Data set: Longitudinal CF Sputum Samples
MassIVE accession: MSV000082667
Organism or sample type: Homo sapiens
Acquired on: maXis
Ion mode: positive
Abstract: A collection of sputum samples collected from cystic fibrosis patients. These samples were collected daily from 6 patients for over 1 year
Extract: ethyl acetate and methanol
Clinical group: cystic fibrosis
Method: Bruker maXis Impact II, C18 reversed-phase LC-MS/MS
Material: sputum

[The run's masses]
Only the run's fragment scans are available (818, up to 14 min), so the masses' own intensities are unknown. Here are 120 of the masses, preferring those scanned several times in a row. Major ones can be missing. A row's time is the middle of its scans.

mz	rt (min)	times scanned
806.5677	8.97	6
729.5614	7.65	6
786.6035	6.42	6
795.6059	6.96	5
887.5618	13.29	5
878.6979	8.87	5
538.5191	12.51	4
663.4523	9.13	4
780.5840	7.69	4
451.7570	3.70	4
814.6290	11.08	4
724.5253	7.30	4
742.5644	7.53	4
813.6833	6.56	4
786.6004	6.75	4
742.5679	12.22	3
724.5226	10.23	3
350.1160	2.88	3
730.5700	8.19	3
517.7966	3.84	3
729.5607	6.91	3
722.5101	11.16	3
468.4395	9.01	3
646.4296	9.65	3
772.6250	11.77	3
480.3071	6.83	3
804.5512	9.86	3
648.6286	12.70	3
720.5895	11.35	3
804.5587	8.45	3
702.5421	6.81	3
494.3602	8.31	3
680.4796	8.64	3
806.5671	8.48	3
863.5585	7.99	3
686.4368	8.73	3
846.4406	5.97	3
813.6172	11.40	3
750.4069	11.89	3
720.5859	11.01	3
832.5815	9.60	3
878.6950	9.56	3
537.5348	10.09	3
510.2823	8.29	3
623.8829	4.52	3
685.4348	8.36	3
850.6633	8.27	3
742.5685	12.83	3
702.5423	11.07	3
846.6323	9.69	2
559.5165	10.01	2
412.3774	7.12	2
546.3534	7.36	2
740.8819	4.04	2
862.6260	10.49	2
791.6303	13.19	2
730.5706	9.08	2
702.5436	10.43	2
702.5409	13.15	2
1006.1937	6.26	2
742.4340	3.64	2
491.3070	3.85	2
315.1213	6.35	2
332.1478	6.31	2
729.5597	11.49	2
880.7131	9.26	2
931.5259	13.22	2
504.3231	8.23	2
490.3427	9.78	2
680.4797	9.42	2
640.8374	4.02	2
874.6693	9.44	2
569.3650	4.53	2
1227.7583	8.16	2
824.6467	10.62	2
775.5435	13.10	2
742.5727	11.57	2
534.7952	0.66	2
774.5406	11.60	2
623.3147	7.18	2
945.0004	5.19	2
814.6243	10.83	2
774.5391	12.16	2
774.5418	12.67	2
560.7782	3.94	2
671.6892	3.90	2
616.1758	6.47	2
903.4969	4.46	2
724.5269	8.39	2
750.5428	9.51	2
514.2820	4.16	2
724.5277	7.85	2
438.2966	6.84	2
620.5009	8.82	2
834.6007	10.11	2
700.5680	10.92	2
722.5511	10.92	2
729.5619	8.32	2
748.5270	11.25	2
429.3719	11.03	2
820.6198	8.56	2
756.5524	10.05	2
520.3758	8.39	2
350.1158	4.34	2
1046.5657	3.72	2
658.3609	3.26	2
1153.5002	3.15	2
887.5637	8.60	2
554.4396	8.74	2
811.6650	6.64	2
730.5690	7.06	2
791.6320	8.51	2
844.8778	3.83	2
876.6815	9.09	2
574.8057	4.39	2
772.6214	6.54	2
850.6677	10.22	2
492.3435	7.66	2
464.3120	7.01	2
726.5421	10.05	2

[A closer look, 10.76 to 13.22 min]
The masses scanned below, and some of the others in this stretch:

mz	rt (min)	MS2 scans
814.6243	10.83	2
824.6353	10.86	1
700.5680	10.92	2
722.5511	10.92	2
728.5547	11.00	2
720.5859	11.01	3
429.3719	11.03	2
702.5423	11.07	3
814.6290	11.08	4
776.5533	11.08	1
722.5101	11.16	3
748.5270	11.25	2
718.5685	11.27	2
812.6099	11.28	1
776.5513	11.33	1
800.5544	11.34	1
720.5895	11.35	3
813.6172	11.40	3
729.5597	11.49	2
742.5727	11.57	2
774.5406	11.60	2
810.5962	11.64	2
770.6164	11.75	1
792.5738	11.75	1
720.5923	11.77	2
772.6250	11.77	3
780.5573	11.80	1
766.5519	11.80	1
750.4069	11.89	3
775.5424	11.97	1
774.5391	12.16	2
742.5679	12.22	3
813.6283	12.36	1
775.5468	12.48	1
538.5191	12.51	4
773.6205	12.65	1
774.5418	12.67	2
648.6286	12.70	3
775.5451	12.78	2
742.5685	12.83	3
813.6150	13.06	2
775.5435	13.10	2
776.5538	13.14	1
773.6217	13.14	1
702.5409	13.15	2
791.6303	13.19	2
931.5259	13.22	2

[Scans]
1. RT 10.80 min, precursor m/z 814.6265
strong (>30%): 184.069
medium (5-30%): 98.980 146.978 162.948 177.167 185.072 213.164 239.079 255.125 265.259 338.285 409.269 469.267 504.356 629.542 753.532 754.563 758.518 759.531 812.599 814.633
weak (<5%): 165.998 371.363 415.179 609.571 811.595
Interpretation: Ion formula probably C46H89NO8P+.

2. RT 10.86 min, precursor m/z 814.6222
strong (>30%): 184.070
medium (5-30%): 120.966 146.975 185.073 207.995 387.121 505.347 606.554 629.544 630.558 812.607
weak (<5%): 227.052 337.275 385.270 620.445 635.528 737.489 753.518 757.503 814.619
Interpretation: Composition C46H89NO8P+; not identified further. This scan alone may not settle the call.

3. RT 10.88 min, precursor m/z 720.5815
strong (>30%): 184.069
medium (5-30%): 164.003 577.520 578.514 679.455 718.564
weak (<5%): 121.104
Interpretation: Ion formula probably C40H83NO7P+. This scan alone may not settle the call. Much of the strong signal is not assigned to this ion.

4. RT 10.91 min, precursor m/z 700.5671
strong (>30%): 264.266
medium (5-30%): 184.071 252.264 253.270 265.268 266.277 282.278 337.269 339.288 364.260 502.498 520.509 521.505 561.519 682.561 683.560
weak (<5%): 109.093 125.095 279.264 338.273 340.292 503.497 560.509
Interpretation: [M+H]+ of HexCer 18:1;O2/16:0, C40H77NO8 (rule-based lipid annotation).
Peaks: m/z 682.561 C40H76NO7+ loss of H2O; m/z 561.519 C37H69O3+; m/z 521.505 C38H65+; m/z 520.509 C34H66NO2+; m/z 502.498 C34H64NO+; m/z 339.288 C21H39O3+; m/z 282.278 C18H36NO+; m/z 264.266 C18H34N+; m/z 125.095 C8H13O+

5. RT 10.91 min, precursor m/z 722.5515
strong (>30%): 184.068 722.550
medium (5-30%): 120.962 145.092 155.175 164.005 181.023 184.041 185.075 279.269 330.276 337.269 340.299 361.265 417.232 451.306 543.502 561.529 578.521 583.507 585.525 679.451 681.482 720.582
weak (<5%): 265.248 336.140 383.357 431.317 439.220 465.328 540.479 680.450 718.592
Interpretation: Comes out with scan 4, and together they fit one molecule, C40H77NO8, as [M+H]+ there and [M+Na]+ here. Going by this scan only: Ion formula probably C42H76NO8+. This scan alone may not settle the call. Much of the strong signal is not assigned to this ion.

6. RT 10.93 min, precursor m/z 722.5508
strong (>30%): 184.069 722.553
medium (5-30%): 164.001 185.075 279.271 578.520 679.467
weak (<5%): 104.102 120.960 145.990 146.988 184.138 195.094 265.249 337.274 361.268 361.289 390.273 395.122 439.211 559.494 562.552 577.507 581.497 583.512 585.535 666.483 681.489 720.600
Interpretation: Appears at about the same time as scan 4, and together they fit one molecule, C40H77NO8, as [M+H]+ there and [M+Na]+ here. Without that clue: Ion formula probably C42H76NO8+. This scan alone may not settle the call.

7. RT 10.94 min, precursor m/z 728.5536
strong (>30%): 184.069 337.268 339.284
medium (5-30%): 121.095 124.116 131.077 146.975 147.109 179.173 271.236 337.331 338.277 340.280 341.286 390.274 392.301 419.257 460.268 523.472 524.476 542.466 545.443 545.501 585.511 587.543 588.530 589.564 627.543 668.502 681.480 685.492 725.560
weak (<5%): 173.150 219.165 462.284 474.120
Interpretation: Ion formula probably C41H79NO7P+. This scan alone may not settle the call.

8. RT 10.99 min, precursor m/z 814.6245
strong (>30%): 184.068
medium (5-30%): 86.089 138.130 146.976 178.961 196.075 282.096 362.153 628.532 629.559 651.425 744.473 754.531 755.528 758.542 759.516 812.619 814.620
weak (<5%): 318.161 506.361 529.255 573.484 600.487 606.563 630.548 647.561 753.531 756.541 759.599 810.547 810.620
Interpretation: Composition C46H89NO8P+; not identified further. This scan alone may not settle the call. Much of the strong signal is not assigned to this ion.

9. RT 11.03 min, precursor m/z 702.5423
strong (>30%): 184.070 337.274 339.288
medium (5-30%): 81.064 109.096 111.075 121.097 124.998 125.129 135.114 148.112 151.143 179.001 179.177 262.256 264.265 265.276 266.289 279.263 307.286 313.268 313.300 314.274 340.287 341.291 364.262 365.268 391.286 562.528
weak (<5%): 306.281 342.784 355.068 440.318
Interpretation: Composition C39H77NO7P+; not identified further. Class: Glycerophospholipids.
Peaks: m/z 562.528 C33H73NO3P+; m/z 365.268 C22H37O4+; m/z 339.288 C21H39O3+; m/z 337.274 C21H37O3+; m/z 306.281 C20H36NO+; m/z 264.265 C18H34N+; m/z 179.177 C13H23+; m/z 148.112 C10H14N+; m/z 124.998 C2H6O4P+

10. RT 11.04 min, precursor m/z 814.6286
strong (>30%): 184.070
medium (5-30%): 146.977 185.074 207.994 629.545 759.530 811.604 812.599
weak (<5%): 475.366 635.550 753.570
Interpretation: Ion formula probably C46H89NO8P+.

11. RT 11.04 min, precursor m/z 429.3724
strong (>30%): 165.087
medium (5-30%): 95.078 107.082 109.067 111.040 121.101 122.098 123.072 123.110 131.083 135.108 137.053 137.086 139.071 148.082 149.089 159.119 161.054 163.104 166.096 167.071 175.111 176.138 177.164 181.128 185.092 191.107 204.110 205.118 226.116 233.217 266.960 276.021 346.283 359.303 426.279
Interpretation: Ion formula probably C29H49O2+. Much of the strong signal is not assigned to this ion.

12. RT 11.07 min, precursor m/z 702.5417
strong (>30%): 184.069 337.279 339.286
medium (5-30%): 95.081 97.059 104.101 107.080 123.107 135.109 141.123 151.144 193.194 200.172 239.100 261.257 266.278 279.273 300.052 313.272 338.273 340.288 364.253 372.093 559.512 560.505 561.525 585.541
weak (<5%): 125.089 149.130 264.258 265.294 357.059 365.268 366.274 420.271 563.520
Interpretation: Composition C39H77NO7P+; not identified further. This scan alone may not settle the call.

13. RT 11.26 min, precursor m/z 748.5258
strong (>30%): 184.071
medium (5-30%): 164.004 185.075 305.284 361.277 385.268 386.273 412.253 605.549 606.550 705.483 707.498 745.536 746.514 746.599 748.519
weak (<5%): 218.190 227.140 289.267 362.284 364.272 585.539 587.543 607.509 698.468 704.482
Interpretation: Ion formula probably C43H75NO7P+.

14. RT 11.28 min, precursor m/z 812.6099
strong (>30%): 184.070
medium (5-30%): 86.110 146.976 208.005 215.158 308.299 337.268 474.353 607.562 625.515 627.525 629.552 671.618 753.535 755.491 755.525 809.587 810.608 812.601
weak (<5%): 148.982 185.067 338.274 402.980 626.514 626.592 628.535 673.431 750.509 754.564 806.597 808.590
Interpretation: Ion formula probably C46H87NO8P+.

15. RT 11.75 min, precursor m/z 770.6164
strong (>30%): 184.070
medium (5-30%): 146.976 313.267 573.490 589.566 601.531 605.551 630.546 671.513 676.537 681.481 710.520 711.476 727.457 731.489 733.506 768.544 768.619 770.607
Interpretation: Ion formula probably C43H85N3O6P+.
Peaks: m/z 770.607 C43H85N3O6P+ (precursor); m/z 671.513 C37H72N2O6P+ loss of C6H13N

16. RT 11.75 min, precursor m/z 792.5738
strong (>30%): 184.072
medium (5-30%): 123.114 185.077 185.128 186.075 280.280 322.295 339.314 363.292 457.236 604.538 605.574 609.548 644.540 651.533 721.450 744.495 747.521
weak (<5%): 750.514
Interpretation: Tentatively the lipid PS 36:0 (C42H82NO10P, [M+H]+).
Peaks: m/z 747.521 C40H76O10P+ loss of C2H7N; m/z 651.533 C36H76O7P+; m/z 609.548 C38H73O5+; m/z 604.538 C35H75NO4P+

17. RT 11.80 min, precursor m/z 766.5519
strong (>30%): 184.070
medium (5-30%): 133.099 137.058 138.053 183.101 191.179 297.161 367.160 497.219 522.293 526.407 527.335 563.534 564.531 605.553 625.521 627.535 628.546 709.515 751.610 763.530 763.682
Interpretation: Ion formula probably C40H81NO10P+. This scan alone may not settle the call.

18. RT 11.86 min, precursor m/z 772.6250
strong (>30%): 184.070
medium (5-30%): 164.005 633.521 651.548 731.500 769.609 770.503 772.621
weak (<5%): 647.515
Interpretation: Composition C44H87NO7P+; not identified further. This scan alone may not settle the call.

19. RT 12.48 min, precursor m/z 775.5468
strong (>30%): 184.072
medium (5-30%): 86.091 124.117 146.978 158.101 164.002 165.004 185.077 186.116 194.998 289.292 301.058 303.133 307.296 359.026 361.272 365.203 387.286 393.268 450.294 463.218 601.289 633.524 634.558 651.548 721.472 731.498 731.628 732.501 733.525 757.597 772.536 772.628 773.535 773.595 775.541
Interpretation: Ion formula probably C45H77NO7P+. What was isolated is the M+1 isotope of that ion.

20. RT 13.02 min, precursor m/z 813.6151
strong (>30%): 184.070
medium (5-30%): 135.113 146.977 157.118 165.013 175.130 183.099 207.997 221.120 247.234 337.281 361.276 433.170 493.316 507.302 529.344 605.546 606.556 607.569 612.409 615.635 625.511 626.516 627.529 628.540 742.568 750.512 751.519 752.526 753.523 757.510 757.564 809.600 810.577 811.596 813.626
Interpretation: Ion formula probably C46H87NO8P+. What was isolated is the M+1 isotope of that ion.

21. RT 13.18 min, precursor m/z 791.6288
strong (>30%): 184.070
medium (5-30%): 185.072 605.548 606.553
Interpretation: Ion formula probably C44H89NO8P+. What was isolated is the M+1 isotope of that ion.

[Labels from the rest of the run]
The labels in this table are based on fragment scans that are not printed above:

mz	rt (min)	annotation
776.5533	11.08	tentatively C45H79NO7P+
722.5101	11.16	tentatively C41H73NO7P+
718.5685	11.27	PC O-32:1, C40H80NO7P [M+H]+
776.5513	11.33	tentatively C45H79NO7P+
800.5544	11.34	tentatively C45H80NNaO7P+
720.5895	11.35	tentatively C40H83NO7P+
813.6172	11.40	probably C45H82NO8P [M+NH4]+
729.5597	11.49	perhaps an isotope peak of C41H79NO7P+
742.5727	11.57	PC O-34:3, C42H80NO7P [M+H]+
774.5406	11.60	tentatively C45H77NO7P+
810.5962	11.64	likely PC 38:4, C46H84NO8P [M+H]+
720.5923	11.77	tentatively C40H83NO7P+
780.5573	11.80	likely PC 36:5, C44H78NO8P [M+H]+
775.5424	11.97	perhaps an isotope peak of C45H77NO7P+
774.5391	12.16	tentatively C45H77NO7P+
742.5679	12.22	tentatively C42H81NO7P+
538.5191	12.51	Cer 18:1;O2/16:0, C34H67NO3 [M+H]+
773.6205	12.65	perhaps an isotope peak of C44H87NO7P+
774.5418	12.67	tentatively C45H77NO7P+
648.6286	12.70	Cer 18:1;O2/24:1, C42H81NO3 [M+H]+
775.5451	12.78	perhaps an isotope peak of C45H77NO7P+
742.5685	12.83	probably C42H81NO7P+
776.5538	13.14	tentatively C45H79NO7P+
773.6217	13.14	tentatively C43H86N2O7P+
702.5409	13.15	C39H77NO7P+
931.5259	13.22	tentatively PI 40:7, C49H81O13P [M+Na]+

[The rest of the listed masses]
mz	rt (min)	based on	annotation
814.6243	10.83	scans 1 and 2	tentatively C46H89NO8P+
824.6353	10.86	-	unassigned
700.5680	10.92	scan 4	HexCer 18:1;O2/16:0, C40H77NO8 [M+H]+
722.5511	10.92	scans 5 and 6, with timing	tentatively C42H76NO8+ (the spectrum may be mixed), though it may just be [M+Na]+ of the molecule that gives 700.5680 (HexCer 18:1;O2/16:0)
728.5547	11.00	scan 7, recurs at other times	tentatively C41H79NO7P+ (perhaps background, or a peak's tail)
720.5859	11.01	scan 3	tentatively C40H83NO7P+ (the spectrum may be mixed)
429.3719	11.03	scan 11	tentatively C29H49O2+ (the spectrum may be mixed)
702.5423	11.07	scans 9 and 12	C39H77NO7P+
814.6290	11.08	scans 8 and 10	probably C46H89NO8P+ (the spectrum may be mixed)
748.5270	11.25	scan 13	tentatively C43H75NO7P+
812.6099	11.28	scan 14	tentatively C46H87NO8P+
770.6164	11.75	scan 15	tentatively C43H85N3O6P+
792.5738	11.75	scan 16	tentatively PS 36:0, C42H82NO10P [M+H]+
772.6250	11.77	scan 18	probably C44H87NO7P+
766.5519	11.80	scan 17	tentatively C40H81NO10P+
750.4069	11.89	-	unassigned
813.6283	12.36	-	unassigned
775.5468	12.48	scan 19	perhaps an isotope peak of C45H77NO7P+
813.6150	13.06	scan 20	perhaps an isotope peak of C46H87NO8P+
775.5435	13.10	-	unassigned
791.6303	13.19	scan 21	perhaps an isotope peak of C44H89NO8P+